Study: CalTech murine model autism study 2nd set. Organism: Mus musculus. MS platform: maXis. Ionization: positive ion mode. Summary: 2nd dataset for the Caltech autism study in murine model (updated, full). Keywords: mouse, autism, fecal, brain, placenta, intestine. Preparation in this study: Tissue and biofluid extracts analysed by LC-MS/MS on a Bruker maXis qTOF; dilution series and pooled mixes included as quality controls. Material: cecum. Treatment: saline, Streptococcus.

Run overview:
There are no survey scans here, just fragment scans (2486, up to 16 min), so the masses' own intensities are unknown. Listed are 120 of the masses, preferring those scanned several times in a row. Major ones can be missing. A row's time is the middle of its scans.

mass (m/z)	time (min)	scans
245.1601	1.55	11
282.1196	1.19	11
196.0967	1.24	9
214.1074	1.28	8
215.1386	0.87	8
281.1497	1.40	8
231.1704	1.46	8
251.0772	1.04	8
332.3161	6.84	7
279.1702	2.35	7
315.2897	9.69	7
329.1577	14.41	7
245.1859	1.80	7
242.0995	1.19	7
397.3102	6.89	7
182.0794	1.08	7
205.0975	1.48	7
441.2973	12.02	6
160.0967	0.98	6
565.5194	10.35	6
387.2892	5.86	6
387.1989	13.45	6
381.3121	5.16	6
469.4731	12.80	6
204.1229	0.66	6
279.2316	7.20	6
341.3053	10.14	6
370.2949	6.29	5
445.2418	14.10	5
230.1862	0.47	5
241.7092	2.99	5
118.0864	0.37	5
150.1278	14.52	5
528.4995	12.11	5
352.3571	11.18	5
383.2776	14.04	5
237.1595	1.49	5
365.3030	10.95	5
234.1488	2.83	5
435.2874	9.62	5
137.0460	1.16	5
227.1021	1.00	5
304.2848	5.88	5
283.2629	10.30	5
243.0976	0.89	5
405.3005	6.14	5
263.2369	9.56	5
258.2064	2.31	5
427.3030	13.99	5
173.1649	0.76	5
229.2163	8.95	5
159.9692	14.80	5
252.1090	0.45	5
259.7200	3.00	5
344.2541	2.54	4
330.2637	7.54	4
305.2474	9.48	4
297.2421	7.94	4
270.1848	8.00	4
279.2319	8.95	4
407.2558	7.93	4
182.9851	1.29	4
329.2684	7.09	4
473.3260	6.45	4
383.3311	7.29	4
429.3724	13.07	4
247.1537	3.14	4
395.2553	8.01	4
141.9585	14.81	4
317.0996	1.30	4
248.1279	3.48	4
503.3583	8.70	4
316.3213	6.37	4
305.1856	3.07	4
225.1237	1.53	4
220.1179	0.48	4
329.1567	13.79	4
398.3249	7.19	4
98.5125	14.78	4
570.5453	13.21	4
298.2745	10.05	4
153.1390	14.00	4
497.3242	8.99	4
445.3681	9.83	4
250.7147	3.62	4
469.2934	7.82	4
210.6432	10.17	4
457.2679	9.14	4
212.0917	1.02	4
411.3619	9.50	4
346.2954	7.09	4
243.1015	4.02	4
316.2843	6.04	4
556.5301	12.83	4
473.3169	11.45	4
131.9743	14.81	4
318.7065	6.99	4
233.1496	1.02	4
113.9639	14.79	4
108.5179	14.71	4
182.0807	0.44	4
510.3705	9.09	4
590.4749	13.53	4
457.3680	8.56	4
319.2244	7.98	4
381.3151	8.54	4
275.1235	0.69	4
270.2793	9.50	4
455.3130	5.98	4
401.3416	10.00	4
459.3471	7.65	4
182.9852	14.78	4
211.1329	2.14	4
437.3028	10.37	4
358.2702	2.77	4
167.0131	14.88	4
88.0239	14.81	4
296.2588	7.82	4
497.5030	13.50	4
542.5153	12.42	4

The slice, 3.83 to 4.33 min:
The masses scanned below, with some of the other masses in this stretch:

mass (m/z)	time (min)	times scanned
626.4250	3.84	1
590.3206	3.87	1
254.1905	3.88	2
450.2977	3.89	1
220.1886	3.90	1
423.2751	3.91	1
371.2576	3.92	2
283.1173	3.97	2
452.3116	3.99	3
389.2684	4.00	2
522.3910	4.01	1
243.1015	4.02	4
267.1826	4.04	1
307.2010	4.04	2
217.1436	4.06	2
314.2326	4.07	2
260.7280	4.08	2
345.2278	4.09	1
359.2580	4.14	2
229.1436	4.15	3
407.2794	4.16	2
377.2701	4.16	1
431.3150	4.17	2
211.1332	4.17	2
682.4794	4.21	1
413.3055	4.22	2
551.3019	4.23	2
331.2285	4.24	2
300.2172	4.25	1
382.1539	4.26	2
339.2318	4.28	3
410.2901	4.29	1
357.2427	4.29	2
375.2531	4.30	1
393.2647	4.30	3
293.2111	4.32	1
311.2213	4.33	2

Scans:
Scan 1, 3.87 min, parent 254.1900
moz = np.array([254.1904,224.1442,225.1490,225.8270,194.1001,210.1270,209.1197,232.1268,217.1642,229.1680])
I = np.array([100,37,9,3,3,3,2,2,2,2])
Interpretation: Ion formula probably C18H24N+. (p = 0.83).
Peak assignments: 210.1270: C15H16N+ (loss of C3H8); 224.1442: C16H18N+ (loss of C2H6); 254.1904: precursor

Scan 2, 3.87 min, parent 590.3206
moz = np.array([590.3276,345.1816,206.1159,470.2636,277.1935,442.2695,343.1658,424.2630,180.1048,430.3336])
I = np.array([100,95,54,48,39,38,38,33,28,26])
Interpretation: Tentatively the lipid LPC 22:6 (C30H50NO7P, [M+Na]+). This scan alone may not settle the call. (p = 0.56).
Peak assignments: 206.1159: C10H17NNaO2+; 430.3336: C27H44NO3+; 590.3276: precursor

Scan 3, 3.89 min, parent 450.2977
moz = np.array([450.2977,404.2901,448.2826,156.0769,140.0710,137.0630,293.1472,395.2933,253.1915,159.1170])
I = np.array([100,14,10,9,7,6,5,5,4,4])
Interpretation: Precursor loses CH2O2 to 404.2901. By mass alone: 159.1170 C12H15+. No formula scored well. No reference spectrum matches.

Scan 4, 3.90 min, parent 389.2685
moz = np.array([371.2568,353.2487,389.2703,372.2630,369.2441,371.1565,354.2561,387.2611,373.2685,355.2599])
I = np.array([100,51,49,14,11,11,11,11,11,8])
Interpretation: Ion formula C24H37O4+; adduct and structure open. (p = 1.00). Class: Steroids and steroid derivatives.
Chance of each structure: 3beta-Hydroxy-11-oxo-5beta-chol-8-en-24-oic Acid, CC(CCC(=O)O)C1CCC2C3=C(C(=O)CC21C)C1(C)CCC(O)CC1CC3 as [M+H]+: 0.04; 3,12-Diketocholanic acid, CC(CCC(=O)O)C1CCC2C3CCC4CC(=O)CCC4(C)C3CC(=O)C12C as [M+H]+: 0.04; 3beta,7alpha,12alpha-Trihydroxychol-5-en-24-oic Acid, CC(CCC(=O)O)C1CCC2C3C(O)C=C4CC(O)CCC4(C)C3CC(O)C12C as [M+H-H2O]+: 0.03; none of these: 0.89
Peak assignments: 353.2487: C24H33O2+ (loss of 2 H2O); 354.2561: C24H34O2+•; 371.2568: C24H35O3+ (loss of H2O); 389.2703: precursor

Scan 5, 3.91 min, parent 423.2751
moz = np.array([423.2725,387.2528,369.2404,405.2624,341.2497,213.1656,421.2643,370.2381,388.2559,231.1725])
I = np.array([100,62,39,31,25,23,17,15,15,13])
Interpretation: Ion C24H39O6+, likely [M+H]+ of C24H38O6; structure open. (p = 0.84).
Peak assignments: 213.1656: C16H21+; 341.2497: C23H33O2+; 369.2404: C24H33O3+ (loss of 3 H2O); 370.2381: C20H34O6+•; 387.2528: C24H35O4+ (loss of 2 H2O); 405.2624: C24H37O5+ (loss of H2O); 423.2725: precursor

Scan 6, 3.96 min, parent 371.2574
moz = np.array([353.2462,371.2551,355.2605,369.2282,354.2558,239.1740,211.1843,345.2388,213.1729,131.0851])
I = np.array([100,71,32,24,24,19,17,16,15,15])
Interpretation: Precursor loses H2O to 353.2462. Tentative formulas, best first: C19H35N2O5+, score 0.12. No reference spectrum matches.

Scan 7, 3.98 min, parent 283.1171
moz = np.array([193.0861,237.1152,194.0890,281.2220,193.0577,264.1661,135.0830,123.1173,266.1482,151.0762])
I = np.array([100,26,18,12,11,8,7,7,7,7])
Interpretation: Ion formula probably C14H19O6+. (p = 0.60).
Peak assignments: 123.1173: C9H15+; 151.0762: C9H11O2+; 193.0861: C11H13O3+ (loss of C3H6O3)

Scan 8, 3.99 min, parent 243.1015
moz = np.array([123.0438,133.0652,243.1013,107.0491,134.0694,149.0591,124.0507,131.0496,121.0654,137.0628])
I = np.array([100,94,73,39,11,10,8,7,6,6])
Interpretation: Neutral formula C15H14O3 ([M+H]+); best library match Equol, SMILES Oc1ccc(C2COc3cc(O)ccc3C2)cc1. (Phenylpropanoids and polyketides / Isoflavonoids).
Peak assignments: 107.0491: C7H7O+ hydroxybenzyl; 121.0654: C8H9O+; 123.0438: C7H7O2+; 133.0652: C9H9O+; 149.0591: C9H9O2+ (loss of C6H6O); 243.1013: precursor

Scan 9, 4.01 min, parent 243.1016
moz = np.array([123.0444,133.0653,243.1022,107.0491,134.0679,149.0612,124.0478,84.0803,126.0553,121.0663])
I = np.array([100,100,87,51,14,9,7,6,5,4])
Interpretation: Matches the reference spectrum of Equol. Formula C15H14O3, ion [M+H]+, structure O1CC(c2ccc(O)cc2)Cc2ccc(O)cc21. (Isoflavonoids).
Peak assignments: 107.0491: C7H7O+ hydroxybenzyl; 121.0663: C8H9O+; 123.0444: C7H7O2+; 133.0653: C9H9O+; 149.0612: C9H9O2+ (loss of C6H6O); 243.1022: precursor

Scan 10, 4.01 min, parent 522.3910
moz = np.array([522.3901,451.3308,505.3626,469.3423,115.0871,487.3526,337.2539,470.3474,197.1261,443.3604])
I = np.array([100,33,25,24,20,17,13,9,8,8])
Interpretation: [M+H]+ of C29H51N3O5; a weak lead is CC(CCC(=O)NCCCCNC(N)=O)C1CCC2C3C(O)C(O)C4CC(O)CCC4(C)C3CCC12C or something close to it. (p = 0.51). Class: Steroids and steroid derivatives.
Chance of each structure for C29H51N3O5 [M+H]+: CC(CCC(=O)NCCCCNC(N)=O)C1CCC2C3C(O)C(O)C4CC(O)CCC4(C)C3CCC12C: 0.39; none of these: 0.61
Peak assignments: 115.0871: C5H11N2O+; 451.3308: C29H43N2O2+; 469.3423: C29H45N2O3+ (loss of 2 H2O + NH3); 487.3526: C29H47N2O4+ (loss of H2O + NH3); 505.3626: C29H49N2O5+ (loss of NH3); 522.3901: precursor

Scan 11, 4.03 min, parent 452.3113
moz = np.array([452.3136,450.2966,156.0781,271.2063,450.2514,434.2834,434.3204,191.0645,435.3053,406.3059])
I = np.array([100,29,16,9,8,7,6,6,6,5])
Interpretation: Ion formula probably C24H42N3O5+. This scan alone may not settle the call.

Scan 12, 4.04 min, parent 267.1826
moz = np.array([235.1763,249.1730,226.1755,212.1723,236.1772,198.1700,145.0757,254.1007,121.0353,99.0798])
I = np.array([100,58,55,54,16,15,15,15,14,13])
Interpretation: Precursor loses H2O to 249.1730. No formula scored well. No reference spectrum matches.

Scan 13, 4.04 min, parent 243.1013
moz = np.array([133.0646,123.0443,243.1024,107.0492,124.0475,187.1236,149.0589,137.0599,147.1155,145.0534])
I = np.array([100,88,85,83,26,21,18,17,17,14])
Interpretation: Ion C15H15O3+, likely [M+H]+ of C15H14O3; structure open. This scan alone may not settle the call. (p = 0.81).
Chance of each structure for C15H14O3 [M+H]+: Equol, Oc1ccc(C2COc3cc(O)ccc3C2)cc1: 0.31; 3-(3-hydroxyphenyl)-3,4-dihydro-2H-1-benzopyran-7-ol, Oc1cccc(C2COc3cc(O)ccc3C2)c1: 0.03; none of these: 0.66
Peak assignments: 107.0492: C7H7O+; 123.0443: C7H7O2+; 133.0646: C9H9O+; 137.0599: C8H9O2+; 149.0589: C9H9O2+ (loss of C6H6O); 243.1024: precursor

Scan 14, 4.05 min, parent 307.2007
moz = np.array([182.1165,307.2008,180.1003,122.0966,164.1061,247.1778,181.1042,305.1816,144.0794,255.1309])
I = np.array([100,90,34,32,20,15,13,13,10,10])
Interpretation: Ion C17H27N2O3+, likely [M+H]+ of C17H26N2O3; structure open. This scan alone may not settle the call. (p = 0.71).
Peak assignments: 122.0966: C8H12N+; 164.1061: C10H14NO+; 182.1165: C10H16NO2+; 307.2008: precursor

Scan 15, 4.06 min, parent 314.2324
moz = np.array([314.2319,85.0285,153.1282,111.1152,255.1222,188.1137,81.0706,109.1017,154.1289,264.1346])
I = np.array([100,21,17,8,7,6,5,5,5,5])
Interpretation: Ion formula probably C17H32NO4+.

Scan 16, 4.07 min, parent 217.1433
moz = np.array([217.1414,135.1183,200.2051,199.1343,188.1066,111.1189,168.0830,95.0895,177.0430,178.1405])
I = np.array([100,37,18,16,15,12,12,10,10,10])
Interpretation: No formula scored well. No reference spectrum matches.

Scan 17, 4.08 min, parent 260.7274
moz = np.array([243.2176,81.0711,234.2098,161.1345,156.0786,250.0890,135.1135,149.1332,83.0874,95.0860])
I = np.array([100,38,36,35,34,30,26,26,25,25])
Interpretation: No formula scored well. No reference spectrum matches.

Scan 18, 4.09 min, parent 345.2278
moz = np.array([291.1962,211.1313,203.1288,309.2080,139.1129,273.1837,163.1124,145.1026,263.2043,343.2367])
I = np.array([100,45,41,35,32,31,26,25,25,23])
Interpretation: Ion C18H33O6+, likely [M+H]+ of C18H32O6; structure open.

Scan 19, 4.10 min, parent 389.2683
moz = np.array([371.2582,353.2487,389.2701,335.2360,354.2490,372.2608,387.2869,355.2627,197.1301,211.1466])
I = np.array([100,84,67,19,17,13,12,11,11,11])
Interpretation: Ion formula C24H37O4+; adduct and structure open. This scan alone may not settle the call. (p = 0.97).
Chance of each structure for C24H36O4 [M+H]+: 3,12-Diketocholanic acid, CC(CCC(=O)O)C1CCC2C3CCC4CC(=O)CCC4(C)C3CC(=O)C12C: 0.22; none of these: 0.78
Peak assignments: 335.2360: C24H31O+ (loss of 3 H2O); 353.2487: C24H33O2+ (loss of 2 H2O); 371.2582: C24H35O3+ (loss of H2O); 389.2701: precursor

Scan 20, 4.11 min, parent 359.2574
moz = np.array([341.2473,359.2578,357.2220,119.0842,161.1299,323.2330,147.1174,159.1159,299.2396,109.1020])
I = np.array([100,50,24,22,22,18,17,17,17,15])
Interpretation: Ion formula probably C23H35O3+. (p = 0.88).
Peak assignments: 109.1020: C8H13+; 147.1174: C11H15+; 159.1159: C12H15+; 299.2396: C21H31O+ (loss of C2H4O2); 341.2473: C23H33O2+ (loss of H2O); 359.2578: precursor

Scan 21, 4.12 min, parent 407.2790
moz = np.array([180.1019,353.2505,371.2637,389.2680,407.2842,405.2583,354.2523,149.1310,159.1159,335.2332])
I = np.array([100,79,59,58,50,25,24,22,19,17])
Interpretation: Ion formula C24H39O5+; adduct and structure open.

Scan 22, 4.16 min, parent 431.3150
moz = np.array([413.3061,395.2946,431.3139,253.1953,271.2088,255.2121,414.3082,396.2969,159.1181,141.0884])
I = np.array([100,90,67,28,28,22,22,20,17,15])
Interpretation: Ion formula C27H43O4+; adduct and structure open. (p = 1.00).
Peak assignments: 159.1181: C12H15+; 253.1953: C19H25+; 255.2121: C19H27+; 395.2946: C27H39O2+ (loss of 2 H2O); 413.3061: C27H41O3+ (loss of H2O); 431.3139: precursor

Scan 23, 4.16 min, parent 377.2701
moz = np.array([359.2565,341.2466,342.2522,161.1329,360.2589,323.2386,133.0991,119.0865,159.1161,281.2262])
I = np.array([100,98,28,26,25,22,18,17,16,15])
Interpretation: Ion C23H37O4+, likely [M+H]+ of C23H36O4; structure open. (p = 0.78). Class: Steroids and steroid derivatives.
Peak assignments: 119.0865: C9H11+; 159.1161: C12H15+; 161.1329: C12H17+; 281.2262: C21H29+; 323.2386: C23H31O+ (loss of 3 H2O); 341.2466: C23H33O2+ (loss of 2 H2O); 359.2565: C23H35O3+ (loss of H2O)

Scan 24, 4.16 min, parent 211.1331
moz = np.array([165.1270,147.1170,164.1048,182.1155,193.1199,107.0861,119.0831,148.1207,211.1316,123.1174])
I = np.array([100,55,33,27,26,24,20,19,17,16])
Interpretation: Ion C12H19O3+, likely [M+H]+ of C12H18O3; structure open. (p = 0.75).
Peak assignments: 107.0861: C8H11+; 123.1174: C9H15+ (loss of C3H4O3); 147.1170: C11H15+ (loss of CH2O2 + H2O); 165.1270: C11H17O+ (loss of CH2O2); 211.1316: precursor

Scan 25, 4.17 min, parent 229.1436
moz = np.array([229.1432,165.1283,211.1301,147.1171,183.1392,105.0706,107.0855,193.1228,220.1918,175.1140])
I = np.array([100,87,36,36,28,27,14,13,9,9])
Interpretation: Ion C12H21O4+, likely [M+H]+ of C12H20O4; structure open. (p = 0.77).
Peak assignments: 105.0706: C8H9+; 107.0855: C8H11+; 147.1171: C11H15+; 165.1283: C11H17O+ (loss of CH2O2 + H2O); 183.1392: C11H19O2+ (loss of CH2O2); 193.1228: C12H17O2+ (loss of 2 H2O); 229.1432: precursor

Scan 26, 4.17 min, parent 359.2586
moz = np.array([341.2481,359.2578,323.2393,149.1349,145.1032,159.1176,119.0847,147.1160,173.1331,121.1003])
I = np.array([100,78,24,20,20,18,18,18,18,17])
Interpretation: Appears at about the same time as scan 23, and together they fit one molecule, C23H36O4, as [M+H]+ there and [M+H-H2O]+ here. So this ion is probably C23H35O3+.
Peak assignments: 119.0847: C9H11+; 121.1003: C9H13+; 147.1160: C11H15+; 159.1176: C12H15+; 173.1331: C13H17+; 323.2393: C23H31O+ (loss of 2 H2O); 341.2481: C23H33O2+ (loss of H2O); 359.2578: precursor

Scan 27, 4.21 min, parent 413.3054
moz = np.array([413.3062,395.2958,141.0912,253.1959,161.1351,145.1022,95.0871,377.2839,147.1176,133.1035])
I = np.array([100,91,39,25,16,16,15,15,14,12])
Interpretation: Ion formula C27H41O3+; adduct and structure open. (p = 0.99). Class: Steroids and steroid derivatives.
Peak assignments: 141.0912: C8H13O2+; 145.1022: C11H13+; 147.1176: C11H15+; 253.1959: C19H25+; 377.2839: C27H37O+ (loss of 2 H2O); 395.2958: C27H39O2+ (loss of H2O); 413.3062: precursor

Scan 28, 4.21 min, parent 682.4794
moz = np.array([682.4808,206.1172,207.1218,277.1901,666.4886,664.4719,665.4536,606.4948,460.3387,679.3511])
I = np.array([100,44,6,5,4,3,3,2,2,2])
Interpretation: Tentative formulas, best first: C40H64N3O6+, score 0.33. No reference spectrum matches.

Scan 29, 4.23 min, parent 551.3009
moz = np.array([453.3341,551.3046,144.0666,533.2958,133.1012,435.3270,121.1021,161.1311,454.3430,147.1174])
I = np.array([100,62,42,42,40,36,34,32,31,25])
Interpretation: Ion formula probably C30H47O7S+. This scan alone may not settle the call. (p = 0.77).
Peak assignments: 121.1021: C9H13+; 133.1012: C10H13+; 147.1174: C11H15+; 435.3270: C27H47O2S+; 453.3341: C30H45O3+ (loss of H2O4S); 454.3430: C30H46O3+•; 533.2958: C30H45O6S+ (loss of H2O); 551.3046: precursor

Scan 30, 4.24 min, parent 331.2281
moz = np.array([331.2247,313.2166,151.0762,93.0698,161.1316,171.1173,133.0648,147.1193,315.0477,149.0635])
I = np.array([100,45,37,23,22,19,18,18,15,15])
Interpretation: Ion formula C21H31O3+; adduct and structure open. (p = 0.98).
Peak assignments: 93.0698: C7H9+; 133.0648: C9H9O+; 151.0762: C9H11O2+; 161.1316: C12H17+; 171.1173: C13H15+; 313.2166: C21H29O2+ (loss of H2O); 331.2247: precursor

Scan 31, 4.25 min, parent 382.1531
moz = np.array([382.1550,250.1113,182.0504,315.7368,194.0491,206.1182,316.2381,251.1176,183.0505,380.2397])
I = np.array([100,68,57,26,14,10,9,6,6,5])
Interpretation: Ion C16H24N5O4S+, likely [M+H]+ of C16H23N5O4S; structure open. (p = 0.74). Class: Purine nucleosides.
Chance of each structure for C16H23N5O4S [M+H]+: CSc1nc(NCC=C(C)C)c2ncn(C3OC(CO)C(O)C3O)c2n1: 0.49; none of these: 0.51
Peak assignments: 182.0504: C6H8N5S+; 183.0505: C6H7N4O3+; 206.1182: C12H16NO2+; 382.1550: precursor

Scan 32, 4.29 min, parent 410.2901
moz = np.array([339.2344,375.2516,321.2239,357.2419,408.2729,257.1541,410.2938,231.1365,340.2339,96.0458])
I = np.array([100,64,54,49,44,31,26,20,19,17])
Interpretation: Ion formula C23H40NO5+; adduct and structure open. (p = 0.99). Class: Steroids and steroid derivatives.
Chance of each structure for C23H36O5 [M+NH4]+: CC(CCC(=O)O)C1CCC2C3C(O)CC4CC(O)CCC4(C)C3CC3OC312: 0.04; CC12CCC(=O)CC1CC(O)C1C2CC(O)C2(C)C(CCCC(=O)O)CCC12: 0.04; CC(CCC(=O)O)C1CCC2C3C(O)C=C4CC(O)CCC4C3CC(O)C12C: 0.04; none of these: 0.88
Peak assignments: 321.2239: C23H29O+; 339.2344: C23H31O2+; 357.2419: C23H33O3+ (loss of 2 H2O + NH3); 375.2516: C23H35O4+ (loss of H2O + NH3); 410.2938: precursor

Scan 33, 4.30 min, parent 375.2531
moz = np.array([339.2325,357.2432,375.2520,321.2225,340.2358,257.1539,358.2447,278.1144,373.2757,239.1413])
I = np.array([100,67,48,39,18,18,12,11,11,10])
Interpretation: Ion formula C23H35O4+; adduct and structure open. (p = 1.00).
Chance of each structure for C23H34O4 [M+H]+: Digitoxigenin, CC12CCC(O)CC1CCC1C2CCC2(C)C(C3=CC(=O)OC3)CCC12O: 0.05; CC12CCC(O)CC1CCC1C2CC(O)C2(C)C(C3=CC(=O)OC3)CCC12: 0.04; CC12CCC(O)CC1CCC1(O)C2CCC2(C)C(C3=CC(=O)OC3)CCC21: 0.04; CC(CC(=O)O)C1CCC2C3C(=O)CC4CC(=O)CCC4(C)C3CCC12C: 0.04; Calcitroate, C=C1C(=CC=C2CCCC3(C)C2CCC3C(C)CC(=O)O)CC(O)CC1O: 0.04; none of these: 0.79
Peak assignments: 257.1539: C17H21O2+; 321.2225: C23H29O+ (loss of 3 H2O); 339.2325: C23H31O2+ (loss of 2 H2O); 357.2432: C23H33O3+ (loss of H2O); 375.2520: precursor

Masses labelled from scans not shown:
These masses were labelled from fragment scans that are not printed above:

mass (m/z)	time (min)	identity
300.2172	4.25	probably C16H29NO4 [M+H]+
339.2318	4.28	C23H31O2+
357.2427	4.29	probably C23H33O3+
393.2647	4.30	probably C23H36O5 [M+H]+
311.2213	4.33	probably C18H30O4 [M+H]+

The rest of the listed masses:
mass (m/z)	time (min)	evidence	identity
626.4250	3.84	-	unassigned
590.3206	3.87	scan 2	tentatively LPC 22:6, C30H50NO7P [M+Na]+
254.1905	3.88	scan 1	tentatively C18H24N+
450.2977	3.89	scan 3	unassigned
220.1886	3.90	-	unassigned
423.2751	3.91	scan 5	probably C24H38O6 [M+H]+
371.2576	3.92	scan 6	unassigned
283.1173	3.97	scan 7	tentatively C14H19O6+
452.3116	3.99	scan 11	tentatively C24H42N3O5+
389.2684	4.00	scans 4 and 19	C24H37O4+
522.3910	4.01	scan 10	tentatively CC(CCC(=O)NCCCCNC(N)=O)C1CCC2C3C(O)C(O)C4CC(O)CCC4(C)C3CCC12C or an isomer, C29H51N3O5 [M+H]+
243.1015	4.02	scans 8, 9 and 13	putatively Equol, C15H14O3 [M+H]+
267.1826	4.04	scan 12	unassigned
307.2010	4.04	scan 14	probably C17H26N2O3 [M+H]+
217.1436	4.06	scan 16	unassigned
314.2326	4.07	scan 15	tentatively C17H32NO4+
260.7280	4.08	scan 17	unassigned
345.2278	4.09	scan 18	probably C18H32O6 [M+H]+
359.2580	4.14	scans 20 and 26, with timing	probably [M+H-H2O]+ of the molecule that gives 377.2701 (C23H36O4)
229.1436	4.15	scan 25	probably C12H20O4 [M+H]+
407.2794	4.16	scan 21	probably C24H39O5+
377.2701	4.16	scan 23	probably C23H36O4 [M+H]+
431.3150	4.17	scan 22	C27H43O4+
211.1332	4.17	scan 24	probably C12H18O3 [M+H]+
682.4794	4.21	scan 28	unassigned
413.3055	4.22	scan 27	C27H41O3+
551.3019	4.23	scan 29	tentatively C30H47O7S+
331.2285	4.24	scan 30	C21H31O3+
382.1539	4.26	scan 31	probably C16H23N5O4S [M+H]+
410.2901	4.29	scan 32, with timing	probably [M+NH4]+ of the molecule that gives 393.2647 (C23H36O5)
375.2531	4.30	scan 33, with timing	probably [M+H-H2O]+ of the molecule that gives 393.2647 (C23H36O5)
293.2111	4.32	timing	probably [M+H-H2O]+ of the molecule that gives 311.2213 (C18H30O4)

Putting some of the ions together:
- At 4.16 min, 2 masses probably come from one molecule, C23H36O4: 377.2701 [M+H]+ and 359.2580 [M+H-H2O]+.
- At 4.30 min, 3 masses probably come from one molecule, C23H36O5: 393.2647 [M+H]+, 410.2901 [M+NH4]+ and 375.2531 [M+H-H2O]+.
- At 4.33 min, 2 masses probably come from one molecule, C18H30O4: 311.2213 [M+H]+ and 293.2111 [M+H-H2O]+.